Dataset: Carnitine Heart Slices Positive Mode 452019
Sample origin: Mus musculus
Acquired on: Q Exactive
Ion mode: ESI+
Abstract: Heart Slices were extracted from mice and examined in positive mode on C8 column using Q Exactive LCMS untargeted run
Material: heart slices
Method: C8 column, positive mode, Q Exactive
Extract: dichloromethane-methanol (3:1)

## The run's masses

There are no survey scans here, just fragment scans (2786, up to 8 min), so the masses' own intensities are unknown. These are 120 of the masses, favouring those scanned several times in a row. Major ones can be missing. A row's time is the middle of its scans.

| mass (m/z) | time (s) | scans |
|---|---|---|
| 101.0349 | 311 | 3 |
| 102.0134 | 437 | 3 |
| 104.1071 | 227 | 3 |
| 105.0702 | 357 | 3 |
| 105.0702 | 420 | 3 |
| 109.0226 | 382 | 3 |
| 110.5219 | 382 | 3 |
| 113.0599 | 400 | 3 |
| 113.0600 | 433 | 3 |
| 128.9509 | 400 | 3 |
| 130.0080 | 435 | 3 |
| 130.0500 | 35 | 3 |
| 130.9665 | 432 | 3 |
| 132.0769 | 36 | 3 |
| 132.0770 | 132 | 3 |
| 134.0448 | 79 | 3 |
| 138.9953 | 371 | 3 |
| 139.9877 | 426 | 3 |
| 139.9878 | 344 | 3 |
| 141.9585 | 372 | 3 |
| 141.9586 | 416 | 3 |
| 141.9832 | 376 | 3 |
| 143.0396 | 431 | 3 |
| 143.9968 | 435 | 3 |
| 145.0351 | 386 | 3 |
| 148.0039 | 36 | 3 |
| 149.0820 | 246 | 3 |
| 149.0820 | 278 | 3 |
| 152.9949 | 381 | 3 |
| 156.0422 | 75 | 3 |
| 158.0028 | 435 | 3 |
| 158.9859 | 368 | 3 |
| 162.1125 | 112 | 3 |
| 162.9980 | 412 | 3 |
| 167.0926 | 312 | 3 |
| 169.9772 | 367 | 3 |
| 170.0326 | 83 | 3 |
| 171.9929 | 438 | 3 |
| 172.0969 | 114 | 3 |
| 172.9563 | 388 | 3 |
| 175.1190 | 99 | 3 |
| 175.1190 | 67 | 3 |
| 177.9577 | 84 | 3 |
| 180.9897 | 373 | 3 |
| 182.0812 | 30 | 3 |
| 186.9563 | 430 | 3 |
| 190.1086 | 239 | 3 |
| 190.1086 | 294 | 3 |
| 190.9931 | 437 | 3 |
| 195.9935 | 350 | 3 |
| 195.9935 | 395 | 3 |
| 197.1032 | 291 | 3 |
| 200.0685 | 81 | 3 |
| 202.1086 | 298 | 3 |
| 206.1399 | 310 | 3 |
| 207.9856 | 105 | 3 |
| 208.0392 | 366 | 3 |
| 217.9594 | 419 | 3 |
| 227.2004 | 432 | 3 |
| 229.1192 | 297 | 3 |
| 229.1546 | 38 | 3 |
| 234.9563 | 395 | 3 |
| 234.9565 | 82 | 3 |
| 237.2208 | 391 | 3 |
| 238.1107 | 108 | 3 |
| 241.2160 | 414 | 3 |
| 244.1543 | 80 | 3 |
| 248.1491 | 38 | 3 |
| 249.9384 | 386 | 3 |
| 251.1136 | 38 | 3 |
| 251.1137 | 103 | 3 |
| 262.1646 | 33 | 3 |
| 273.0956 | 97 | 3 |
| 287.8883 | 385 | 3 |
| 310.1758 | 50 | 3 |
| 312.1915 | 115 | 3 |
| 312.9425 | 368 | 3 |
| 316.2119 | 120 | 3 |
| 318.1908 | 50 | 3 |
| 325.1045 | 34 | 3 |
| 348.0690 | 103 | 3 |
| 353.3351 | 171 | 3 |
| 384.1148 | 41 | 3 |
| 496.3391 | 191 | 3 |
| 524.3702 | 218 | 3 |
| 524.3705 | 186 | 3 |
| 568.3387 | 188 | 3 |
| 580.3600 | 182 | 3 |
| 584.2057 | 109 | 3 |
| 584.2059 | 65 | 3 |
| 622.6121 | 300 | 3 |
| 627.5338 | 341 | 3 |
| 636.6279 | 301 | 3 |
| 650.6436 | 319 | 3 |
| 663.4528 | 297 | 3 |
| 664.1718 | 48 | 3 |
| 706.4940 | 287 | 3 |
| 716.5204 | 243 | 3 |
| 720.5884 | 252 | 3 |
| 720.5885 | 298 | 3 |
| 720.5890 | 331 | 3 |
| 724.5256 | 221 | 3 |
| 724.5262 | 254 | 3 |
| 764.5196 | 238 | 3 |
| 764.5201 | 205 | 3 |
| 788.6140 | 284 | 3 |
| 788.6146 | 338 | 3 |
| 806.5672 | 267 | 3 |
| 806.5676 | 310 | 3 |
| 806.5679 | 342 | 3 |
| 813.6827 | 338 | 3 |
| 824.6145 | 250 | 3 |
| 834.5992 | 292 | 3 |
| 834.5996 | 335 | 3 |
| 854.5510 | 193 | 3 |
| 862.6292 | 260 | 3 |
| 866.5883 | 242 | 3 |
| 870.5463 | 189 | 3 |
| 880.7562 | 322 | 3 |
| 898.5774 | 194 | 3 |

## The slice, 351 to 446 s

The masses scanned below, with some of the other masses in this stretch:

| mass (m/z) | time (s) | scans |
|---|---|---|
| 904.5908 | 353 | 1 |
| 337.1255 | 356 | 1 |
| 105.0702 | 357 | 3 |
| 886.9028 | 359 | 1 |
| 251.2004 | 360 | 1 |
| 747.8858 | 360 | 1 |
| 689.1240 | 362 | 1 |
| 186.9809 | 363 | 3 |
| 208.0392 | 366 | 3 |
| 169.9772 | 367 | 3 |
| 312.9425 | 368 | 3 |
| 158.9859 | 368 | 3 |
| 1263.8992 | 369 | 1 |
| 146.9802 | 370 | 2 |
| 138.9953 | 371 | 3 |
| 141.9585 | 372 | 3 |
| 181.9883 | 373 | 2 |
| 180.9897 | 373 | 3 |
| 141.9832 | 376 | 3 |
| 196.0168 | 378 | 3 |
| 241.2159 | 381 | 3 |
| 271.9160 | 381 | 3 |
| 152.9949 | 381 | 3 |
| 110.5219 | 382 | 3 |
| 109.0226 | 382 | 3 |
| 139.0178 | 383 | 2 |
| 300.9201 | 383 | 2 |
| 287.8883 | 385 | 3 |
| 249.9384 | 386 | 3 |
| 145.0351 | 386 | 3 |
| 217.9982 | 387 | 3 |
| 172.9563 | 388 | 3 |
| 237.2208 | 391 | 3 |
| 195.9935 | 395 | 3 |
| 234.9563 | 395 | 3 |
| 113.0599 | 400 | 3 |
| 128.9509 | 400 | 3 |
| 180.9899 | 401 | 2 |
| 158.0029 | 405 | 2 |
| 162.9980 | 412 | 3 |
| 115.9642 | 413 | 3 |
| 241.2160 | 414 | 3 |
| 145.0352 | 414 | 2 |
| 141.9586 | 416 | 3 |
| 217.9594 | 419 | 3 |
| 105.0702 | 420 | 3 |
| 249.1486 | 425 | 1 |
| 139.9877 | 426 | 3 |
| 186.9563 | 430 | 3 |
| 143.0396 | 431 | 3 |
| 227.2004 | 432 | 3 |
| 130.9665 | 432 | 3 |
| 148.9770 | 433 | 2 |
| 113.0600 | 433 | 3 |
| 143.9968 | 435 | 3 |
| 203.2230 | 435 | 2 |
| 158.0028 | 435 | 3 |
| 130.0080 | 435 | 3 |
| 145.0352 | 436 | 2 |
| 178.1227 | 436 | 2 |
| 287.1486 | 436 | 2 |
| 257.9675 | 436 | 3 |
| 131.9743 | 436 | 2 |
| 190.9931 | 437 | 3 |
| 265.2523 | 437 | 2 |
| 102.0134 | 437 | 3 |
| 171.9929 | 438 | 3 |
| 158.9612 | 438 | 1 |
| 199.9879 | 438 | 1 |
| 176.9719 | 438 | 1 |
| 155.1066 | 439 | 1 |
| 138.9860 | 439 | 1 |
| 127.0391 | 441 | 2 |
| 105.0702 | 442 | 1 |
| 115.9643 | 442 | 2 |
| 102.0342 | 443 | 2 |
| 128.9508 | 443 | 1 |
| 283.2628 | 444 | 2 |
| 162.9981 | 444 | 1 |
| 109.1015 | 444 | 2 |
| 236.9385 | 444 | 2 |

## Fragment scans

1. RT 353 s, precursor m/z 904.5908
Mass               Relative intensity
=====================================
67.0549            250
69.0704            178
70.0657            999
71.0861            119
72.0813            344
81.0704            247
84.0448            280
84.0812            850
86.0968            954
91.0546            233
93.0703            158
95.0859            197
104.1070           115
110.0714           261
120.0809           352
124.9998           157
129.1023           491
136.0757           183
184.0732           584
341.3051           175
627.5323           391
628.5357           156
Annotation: Ion formula probably C47H87NO13P+. Another ion of the same compound would help confirm this. Confidence 0.80.
Peaks: 67.0549 C5H7+ | 69.0704 C5H9+ | 71.0861 C5H11+ | 81.0704 C6H9+ | 91.0546 C7H7+ | 93.0703 C7H9+ | 95.0859 C7H11+ | 124.9998 C2H6O4P+ | 184.0732 C5H15NO4P+ | 341.3051 C21H41O3+

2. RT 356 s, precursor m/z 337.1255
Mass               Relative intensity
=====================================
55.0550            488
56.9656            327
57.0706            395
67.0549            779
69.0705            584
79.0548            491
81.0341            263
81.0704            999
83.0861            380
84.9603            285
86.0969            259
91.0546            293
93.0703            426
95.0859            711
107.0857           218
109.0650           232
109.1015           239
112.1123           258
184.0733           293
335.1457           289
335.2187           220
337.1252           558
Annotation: Low-mass fragments fit 112.1123 C7H14N+, 109.1015 C8H13+, 109.0650 C7H9O+, 107.0857 C8H11+, 95.0859 C7H11+, 93.0703 C7H9+, 91.0546 C7H7+, 86.0969 C5H12N+, 83.0861 C6H11+, 81.0704 C6H9+, 81.0341 C5H5O+, 79.0548 C6H7+, 69.0705 C5H9+, 67.0549 C5H7+, 57.0706 C4H9+, 55.0550 C4H7+. Often a marker: 91.0546 (benzyl or tropylium); isomers are possible.

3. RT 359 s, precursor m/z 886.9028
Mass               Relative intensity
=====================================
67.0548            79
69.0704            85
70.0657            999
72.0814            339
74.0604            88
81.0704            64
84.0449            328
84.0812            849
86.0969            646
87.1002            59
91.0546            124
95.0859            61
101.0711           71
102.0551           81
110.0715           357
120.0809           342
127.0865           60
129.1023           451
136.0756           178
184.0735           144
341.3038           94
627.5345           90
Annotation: Low-mass fragments fit 120.0809 C8H10N+, 110.0715 C5H8N3+, 102.0551 C4H8NO2+, 101.0711 C4H9N2O+, 95.0859 C7H11+, 91.0546 C7H7+, 86.0969 C5H12N+, 84.0812 C5H10N+, 84.0449 C4H6NO+, 81.0704 C6H9+, 74.0604 C3H8NO+, 72.0814 C4H10N+, 70.0657 C4H8N+, 69.0704 C5H9+, 67.0548 C5H7+. Often a marker: 120.0809 (phenylalanine immonium), 110.0715 (histidine immonium), 84.0812 (lysine or pipecolate immonium); isomers are possible.

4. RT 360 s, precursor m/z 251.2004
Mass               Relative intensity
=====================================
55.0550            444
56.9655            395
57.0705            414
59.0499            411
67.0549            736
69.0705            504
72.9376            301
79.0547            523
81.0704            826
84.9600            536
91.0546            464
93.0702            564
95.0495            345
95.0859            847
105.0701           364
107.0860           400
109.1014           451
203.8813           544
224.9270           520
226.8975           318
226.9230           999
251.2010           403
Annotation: The ion is C16H27O2+. Confidence 1.00.
Peaks: 55.0550 C4H7+ | 57.0705 C4H9+ | 59.0499 C3H7O+ | 67.0549 C5H7+ | 69.0705 C5H9+ | 79.0547 C6H7+ | 81.0704 C6H9+ | 91.0546 C7H7+ | 93.0702 C7H9+ | 95.0495 C6H7O+ | 95.0859 C7H11+ | 105.0701 C8H9+ | 107.0860 C8H11+ | 109.1014 C8H13+ | 251.2010 precursor
Possible structures for C16H26O2 [M+H]+ (probability): Sclareolide, CC1(C)CCCC2(C)C1CCC1(C)OC(=O)CC12 (0.23) | 3E,8Z,11Z-Tetradecatrienyl acetate, CCC=CCC=CCCCC=CCCOC(C)=O (0.04) | something else (0.73)

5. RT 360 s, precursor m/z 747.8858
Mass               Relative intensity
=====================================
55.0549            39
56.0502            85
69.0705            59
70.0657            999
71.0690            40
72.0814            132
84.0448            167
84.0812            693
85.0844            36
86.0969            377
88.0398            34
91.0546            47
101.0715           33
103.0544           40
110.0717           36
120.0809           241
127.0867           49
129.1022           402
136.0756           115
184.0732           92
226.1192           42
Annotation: Low-mass fragments fit 120.0809 C8H10N+, 86.0969 C5H12N+, 84.0812 C5H10N+, 84.0448 C4H6NO+, 72.0814 C4H10N+, 70.0657 C4H8N+, 69.0705 C5H9+, 56.0502 C3H6N+. Often a marker: 120.0809 (phenylalanine immonium), 84.0812 (lysine or pipecolate immonium), 84.0448 (glutamate or glutamine fragment); isomers are possible.

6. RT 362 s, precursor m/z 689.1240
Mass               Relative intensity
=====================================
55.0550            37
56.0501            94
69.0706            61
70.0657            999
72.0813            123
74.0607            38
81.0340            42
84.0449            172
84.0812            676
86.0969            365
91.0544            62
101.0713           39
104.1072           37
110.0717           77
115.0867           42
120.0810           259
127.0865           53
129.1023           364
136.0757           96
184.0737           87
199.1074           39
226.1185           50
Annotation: Low-mass fragments fit 120.0810 C8H10N+, 110.0717 C5H8N3+, 91.0544 C7H7+, 86.0969 C5H12N+, 84.0812 C5H10N+, 84.0449 C4H6NO+, 72.0813 C4H10N+, 70.0657 C4H8N+, 69.0706 C5H9+, 56.0501 C3H6N+. Often a marker: 120.0810 (phenylalanine immonium), 84.0812 (lysine or pipecolate immonium), 84.0449 (glutamate or glutamine fragment); isomers are possible.

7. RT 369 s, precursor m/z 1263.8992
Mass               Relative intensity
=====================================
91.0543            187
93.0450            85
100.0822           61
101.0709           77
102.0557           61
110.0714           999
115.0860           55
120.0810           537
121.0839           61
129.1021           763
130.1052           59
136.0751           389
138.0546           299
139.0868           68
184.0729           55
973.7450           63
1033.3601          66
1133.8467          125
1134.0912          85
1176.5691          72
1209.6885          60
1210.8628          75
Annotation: Ion formula probably C64H119N12O13+. Confidence 0.60. Likely class: Peptidomimetics.
Peaks: 91.0543 C7H7+ | 93.0450 C5H5N2+ | 101.0709 C4H9N2O+ | 102.0557 C4H8NO2+ | 110.0714 C5H8N3+ | 115.0860 C5H11N2O+ | 120.0810 C8H10N+ | 129.1021 C6H13N2O+ | 136.0751 C8H10NO+ | 138.0546 C7H8NO2+ | 139.0868 C7H11N2O+
Possible structures for C64H115N11O13 [M+NH4]+ (probability): CC=CCC(C)C(O)C1C(=O)NC(CC)C(=O)N(C)C(CC)C(=O)N(C)C(C(C)COC)C(=O)NC(C(C)C)C(=O)N(C)C(CC(C)C)C(=O)NC(C)C(=O)NC(C)C(=O)N(C)C(CC(C)C)C(=O)N(C)C(CC(C)C)C(=O)N(C)C(C(C)C)C(=O)N1C (0.15) | CC=CCC(C)C(O)C1C(=O)NC(CC)C(=O)N(C)CC(=O)N(C)C(CC(C)C)C(=O)NC(C(C)C)C(=O)N(C)C(CC(C)C)C(=O)NC(C)C(=O)NC(C)C(=O)N(C)C(CC(C)C)C(=O)N(C)C(CC(C)C)C(=O)N(C)C(C(C)C)(C(C)O)C(=O)N1C (0.06) | CC=CCC(C)C(O)C1C(=O)NC(CC)C(=O)N(C)C(C)C(=O)N(C)C(C(C)CCOC)C(=O)NC(C(C)C)C(=O)N(C)C(CC(C)C)C(=O)NC(C)C(=O)NC(C)C(=O)N(C)C(CC(C)C)C(=O)N(C)C(CC(C)C)C(=O)N(C)C(C(C)C)C(=O)N1C (0.05) | CCC1NC(=O)C(C(O)C(C)CC=CCCCO)N(C)C(=O)C(C(C)C)N(C)C(=O)C(CC(C)C)N(C)C(=O)C(CC(C)C)N(C)C(=O)C(C)NC(=O)C(C)NC(=O)C(CC(C)C)N(C)C(=O)C(C(C)C)NC(=O)C(CC(C)C)N(C)C(=O)CN(C)C1=O (0.05) | CC=CCC(C)C(O)C1C(=O)NC(CCC)C(=O)N(C)C(CO)C(=O)N(C)C(CC(C)C)C(=O)NC(C(C)C)C(=O)N(C)C(CC(C)C)C(=O)NC(C)C(=O)NC(C)C(=O)N(C)C(CC(C)C)C(=O)N(C)C(CC(C)C)C(=O)N(C)C(C(C)C)C(=O)N1C (0.04) | something else (0.65)

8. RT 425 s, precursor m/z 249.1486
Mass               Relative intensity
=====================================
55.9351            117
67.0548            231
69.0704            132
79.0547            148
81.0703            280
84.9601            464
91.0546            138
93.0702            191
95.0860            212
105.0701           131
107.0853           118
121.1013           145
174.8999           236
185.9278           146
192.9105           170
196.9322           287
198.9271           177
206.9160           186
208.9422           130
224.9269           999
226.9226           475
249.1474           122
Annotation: Low-mass fragments fit 121.1013 C9H13+, 107.0853 C8H11+, 105.0701 C8H9+, 95.0860 C7H11+, 93.0702 C7H9+, 91.0546 C7H7+, 81.0703 C6H9+, 79.0547 C6H7+, 69.0704 C5H9+, 67.0548 C5H7+.

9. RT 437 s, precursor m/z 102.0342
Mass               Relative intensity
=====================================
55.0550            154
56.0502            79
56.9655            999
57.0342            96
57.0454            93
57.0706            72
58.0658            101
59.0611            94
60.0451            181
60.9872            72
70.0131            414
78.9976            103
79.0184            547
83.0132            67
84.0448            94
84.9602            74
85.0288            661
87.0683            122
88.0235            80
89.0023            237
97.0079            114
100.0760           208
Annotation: Unknown.

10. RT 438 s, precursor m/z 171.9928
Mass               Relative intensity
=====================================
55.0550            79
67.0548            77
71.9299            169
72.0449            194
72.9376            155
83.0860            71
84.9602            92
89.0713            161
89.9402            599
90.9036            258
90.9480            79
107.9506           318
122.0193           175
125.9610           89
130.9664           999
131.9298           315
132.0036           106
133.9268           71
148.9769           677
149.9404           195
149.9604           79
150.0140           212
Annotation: Reads as inorganic or metal-containing ion. Confidence 0.80.

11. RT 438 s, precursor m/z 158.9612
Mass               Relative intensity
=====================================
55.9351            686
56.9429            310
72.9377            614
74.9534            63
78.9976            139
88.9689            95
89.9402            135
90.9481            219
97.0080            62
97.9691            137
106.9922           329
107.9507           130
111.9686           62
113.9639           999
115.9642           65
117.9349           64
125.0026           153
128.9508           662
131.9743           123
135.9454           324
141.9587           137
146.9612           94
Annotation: Reads as inorganic or metal-containing ion. Confidence 0.80.

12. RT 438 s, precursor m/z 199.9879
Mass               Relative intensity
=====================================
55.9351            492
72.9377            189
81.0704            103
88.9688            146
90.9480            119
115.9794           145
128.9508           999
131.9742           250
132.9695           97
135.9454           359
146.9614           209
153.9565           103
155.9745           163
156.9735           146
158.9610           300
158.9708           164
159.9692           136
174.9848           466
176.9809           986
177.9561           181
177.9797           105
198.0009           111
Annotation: Reads as inorganic or metal-containing ion. Confidence 0.80.

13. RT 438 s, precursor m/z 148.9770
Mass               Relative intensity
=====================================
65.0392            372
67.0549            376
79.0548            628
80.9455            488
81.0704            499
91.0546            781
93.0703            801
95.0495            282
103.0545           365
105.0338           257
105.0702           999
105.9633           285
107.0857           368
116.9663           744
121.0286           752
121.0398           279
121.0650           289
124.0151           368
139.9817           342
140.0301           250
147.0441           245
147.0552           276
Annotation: Unassigned.

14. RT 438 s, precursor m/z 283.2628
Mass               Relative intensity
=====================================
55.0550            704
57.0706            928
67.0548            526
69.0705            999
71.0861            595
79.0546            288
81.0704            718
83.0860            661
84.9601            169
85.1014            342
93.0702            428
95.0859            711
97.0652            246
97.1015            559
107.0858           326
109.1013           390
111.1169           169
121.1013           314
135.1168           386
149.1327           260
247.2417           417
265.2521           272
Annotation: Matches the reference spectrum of FA 18:1: C18H34O2, ion [M+H]+. The chain is known only by its carbons and double bonds. Class: fatty acid.
Peaks: 55.0550 C4H7+ | 57.0706 C4H9+ | 67.0548 C5H7+ | 69.0705 C5H9+ | 71.0861 C5H11+ | 79.0546 C6H7+ | 81.0704 C6H9+ | 83.0860 C6H11+ | 85.1014 C6H13+ | 93.0702 C7H9+ | 95.0859 C7H11+ | 97.0652 C6H9O+ | 97.1015 C7H13+ | 107.0858 C8H11+ | 109.1013 C8H13+ | 111.1169 C8H15+ | 121.1013 C9H13+ | 135.1168 C10H15+ | 149.1327 C11H17+ | 247.2417 C18H31+ | 265.2521 C18H33O+

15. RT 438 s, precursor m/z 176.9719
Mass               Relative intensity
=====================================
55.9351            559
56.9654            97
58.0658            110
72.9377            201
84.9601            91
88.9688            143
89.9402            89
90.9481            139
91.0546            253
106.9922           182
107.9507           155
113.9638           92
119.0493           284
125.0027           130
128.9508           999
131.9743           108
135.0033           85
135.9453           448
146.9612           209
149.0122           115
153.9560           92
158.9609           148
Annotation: Reads as inorganic or metal-containing ion. Confidence 0.80.

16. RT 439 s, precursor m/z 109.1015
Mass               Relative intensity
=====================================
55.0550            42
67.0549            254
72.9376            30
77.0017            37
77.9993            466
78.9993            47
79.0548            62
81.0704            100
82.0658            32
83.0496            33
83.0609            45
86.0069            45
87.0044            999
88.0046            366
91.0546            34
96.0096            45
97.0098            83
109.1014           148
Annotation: The ion is C8H13+. May be an in-source fragment. Much of the strong signal is not assigned to this ion.

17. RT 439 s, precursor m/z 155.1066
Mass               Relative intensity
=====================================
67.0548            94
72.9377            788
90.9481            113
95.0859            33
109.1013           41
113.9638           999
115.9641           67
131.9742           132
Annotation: Ion C9H15O2+, likely [M+H]+ of C9H14O2; structure open. Much of the strong signal is not assigned to this ion.

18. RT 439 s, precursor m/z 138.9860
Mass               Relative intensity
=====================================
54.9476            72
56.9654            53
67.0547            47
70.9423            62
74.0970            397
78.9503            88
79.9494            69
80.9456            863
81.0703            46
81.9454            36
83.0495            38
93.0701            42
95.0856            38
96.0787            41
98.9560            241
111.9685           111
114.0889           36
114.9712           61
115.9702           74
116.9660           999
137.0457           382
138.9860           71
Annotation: Reads as inorganic or metal-containing ion. Confidence 0.80.

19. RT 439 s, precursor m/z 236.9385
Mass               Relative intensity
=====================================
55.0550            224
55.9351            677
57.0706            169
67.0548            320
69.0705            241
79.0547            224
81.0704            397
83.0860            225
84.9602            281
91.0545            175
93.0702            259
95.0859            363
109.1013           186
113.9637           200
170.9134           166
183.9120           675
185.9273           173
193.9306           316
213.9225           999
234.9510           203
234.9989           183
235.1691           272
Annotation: Reads as inorganic or metal-containing ion. A better scan would help confirm this. Confidence 0.78.

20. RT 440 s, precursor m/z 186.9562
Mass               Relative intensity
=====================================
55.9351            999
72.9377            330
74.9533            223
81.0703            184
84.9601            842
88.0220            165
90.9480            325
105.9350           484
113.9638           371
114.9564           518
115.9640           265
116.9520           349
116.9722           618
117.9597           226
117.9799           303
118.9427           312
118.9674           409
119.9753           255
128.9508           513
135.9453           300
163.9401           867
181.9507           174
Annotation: Reads as inorganic or metal-containing ion. Confidence 0.80.

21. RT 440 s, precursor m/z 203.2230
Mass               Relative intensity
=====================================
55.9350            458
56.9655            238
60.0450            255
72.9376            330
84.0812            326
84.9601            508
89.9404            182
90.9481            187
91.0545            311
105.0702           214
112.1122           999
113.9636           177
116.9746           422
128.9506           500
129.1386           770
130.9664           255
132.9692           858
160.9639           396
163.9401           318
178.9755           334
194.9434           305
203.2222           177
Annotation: The ion is C10H27N4+. Much of the strong signal is not assigned to this ion.

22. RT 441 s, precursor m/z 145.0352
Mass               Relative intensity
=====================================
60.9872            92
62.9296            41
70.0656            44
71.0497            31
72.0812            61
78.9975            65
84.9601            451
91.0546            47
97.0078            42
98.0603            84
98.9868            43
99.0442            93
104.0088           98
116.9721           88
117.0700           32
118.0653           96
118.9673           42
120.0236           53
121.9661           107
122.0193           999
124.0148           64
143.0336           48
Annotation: Low-mass fragments fit 99.0442 C5H7O2+.

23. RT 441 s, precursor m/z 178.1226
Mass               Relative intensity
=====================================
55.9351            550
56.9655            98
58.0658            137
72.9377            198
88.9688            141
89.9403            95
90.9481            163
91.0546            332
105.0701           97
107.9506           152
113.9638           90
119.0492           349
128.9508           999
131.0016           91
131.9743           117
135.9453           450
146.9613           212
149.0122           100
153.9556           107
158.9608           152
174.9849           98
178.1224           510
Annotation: Ion formula probably C11H16NO+. This spectrum alone may not be enough to confirm it. Much of the strong signal is not assigned to this ion.

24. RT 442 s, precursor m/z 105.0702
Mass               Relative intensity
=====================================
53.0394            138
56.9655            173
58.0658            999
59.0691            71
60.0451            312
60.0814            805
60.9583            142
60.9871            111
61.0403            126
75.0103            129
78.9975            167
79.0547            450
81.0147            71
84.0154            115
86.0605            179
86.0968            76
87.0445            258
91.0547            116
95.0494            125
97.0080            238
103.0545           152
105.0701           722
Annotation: The ion is C8H9+. May be an in-source fragment.

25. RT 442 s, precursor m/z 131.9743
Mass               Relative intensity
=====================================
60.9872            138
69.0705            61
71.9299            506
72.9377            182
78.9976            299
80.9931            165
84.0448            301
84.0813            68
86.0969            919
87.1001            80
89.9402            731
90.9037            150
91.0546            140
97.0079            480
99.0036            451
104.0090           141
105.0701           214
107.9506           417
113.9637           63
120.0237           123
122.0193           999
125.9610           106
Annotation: Reads as inorganic or metal-containing ion. A better scan would help confirm this. Confidence 0.78.

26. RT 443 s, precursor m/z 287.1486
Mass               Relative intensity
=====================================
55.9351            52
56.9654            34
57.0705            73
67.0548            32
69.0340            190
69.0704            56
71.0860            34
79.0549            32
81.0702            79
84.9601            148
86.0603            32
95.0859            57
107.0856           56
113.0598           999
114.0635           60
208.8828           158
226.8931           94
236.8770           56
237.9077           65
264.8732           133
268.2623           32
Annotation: Tentatively C=C(C)C(=O)OCCOCCOCCOC(=O)C(=C)C (C14H22O6, [M+H]+). Confidence 0.53.
Peaks: 57.0705 C4H9+ | 69.0340 C4H5O+ | 69.0704 C5H9+ | 81.0702 C6H9+ | 95.0859 C7H11+ | 107.0856 C8H11+ | 113.0598 C6H9O2+
Possible structures for C14H22O6 [M+H]+ (probability): C=C(C)C(=O)OCCOCCOCCOC(=O)C(=C)C (0.53) | something else (0.47)

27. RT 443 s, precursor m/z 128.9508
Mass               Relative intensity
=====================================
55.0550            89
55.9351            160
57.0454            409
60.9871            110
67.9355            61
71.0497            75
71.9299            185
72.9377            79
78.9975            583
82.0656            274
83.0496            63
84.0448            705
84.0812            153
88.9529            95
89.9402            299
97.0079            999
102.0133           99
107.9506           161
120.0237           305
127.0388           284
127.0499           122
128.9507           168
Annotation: Unknown.

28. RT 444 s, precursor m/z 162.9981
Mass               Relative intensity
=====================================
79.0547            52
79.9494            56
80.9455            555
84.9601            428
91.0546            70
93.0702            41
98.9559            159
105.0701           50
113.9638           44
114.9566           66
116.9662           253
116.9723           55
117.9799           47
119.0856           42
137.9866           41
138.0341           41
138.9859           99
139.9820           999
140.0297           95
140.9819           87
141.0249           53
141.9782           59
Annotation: Reads as inorganic or metal-containing ion. Confidence 0.80.

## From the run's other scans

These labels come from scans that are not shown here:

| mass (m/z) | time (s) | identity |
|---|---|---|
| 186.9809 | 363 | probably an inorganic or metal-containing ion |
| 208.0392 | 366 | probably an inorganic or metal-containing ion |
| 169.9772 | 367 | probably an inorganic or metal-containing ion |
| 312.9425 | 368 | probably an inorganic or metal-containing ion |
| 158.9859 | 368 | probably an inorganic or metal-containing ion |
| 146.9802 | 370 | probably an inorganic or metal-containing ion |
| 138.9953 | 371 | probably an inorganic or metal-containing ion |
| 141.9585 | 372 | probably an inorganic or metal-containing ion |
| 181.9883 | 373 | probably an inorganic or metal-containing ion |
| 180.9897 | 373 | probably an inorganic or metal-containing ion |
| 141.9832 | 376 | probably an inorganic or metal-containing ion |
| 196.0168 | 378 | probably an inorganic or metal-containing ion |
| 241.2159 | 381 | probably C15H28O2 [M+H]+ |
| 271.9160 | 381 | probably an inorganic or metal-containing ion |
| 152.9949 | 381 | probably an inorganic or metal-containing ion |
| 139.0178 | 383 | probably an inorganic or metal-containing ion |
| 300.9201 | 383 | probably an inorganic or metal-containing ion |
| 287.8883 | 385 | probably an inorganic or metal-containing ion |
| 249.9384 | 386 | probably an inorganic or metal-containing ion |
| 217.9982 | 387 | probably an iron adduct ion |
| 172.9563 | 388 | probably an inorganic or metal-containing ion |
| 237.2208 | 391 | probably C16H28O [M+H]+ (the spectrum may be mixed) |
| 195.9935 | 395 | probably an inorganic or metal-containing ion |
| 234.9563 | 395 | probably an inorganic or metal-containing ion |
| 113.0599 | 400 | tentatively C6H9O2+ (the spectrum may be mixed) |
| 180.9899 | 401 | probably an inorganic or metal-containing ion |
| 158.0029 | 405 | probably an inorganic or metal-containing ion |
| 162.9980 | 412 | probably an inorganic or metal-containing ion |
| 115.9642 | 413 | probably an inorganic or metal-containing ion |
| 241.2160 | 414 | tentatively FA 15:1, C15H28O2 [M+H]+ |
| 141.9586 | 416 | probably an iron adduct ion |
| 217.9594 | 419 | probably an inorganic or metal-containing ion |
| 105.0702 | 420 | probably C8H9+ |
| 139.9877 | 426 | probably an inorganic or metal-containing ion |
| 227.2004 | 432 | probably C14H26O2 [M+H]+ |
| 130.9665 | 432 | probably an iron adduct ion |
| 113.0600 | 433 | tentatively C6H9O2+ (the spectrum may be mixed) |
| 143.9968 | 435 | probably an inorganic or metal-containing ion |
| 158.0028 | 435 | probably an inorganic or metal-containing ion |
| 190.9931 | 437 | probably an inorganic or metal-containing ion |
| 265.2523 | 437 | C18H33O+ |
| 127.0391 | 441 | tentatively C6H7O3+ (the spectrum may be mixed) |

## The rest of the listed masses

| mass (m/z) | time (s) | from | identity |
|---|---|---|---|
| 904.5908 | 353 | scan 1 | tentatively C47H87NO13P+ |
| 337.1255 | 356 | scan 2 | unlabelled |
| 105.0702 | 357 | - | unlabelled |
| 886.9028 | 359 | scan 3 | unlabelled |
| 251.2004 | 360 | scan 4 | C16H27O2+ |
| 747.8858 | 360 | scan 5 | unlabelled |
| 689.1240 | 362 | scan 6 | unlabelled |
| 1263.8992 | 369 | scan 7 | tentatively C64H119N12O13+ |
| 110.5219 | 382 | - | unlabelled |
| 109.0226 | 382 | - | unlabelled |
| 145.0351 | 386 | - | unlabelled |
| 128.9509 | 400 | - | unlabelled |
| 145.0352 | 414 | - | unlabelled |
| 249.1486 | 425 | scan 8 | unlabelled |
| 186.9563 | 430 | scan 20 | probably an inorganic or metal-containing ion |
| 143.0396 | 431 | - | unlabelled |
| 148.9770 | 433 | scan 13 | unlabelled |
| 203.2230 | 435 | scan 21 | probably C10H27N4+ (the spectrum may be mixed) |
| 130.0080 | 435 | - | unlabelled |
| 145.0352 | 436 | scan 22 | unlabelled |
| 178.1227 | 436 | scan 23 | tentatively C11H16NO+ (the spectrum may be mixed) |
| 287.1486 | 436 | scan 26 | tentatively C=C(C)C(=O)OCCOCCOCCOC(=O)C(=C)C, C14H22O6 [M+H]+, usually a lab contaminant |
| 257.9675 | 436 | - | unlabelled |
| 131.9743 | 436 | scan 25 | probably an inorganic or metal-containing ion |
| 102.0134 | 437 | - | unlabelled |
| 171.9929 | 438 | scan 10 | probably an inorganic or metal-containing ion |
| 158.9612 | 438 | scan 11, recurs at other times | probably an inorganic or metal-containing ion (perhaps background, or a peak's tail) |
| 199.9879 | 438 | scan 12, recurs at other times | probably an inorganic or metal-containing ion (perhaps background, or a peak's tail) |
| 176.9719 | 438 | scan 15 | probably an inorganic or metal-containing ion |
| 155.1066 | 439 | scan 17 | probably C9H14O2 [M+H]+ (the spectrum may be mixed) |
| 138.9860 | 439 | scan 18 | probably an inorganic or metal-containing ion |
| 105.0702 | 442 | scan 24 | probably C8H9+ |
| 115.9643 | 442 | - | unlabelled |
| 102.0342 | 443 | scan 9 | unlabelled |
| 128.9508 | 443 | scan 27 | unlabelled |
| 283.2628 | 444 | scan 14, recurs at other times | putatively FA 18:1, C18H34O2 [M+H]+ (perhaps background, or a peak's tail) |
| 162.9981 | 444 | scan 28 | probably an inorganic or metal-containing ion |
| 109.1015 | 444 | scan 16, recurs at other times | probably C8H13+ (the spectrum may be mixed) (perhaps background, or a peak's tail) |
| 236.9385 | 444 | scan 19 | probably an inorganic or metal-containing ion |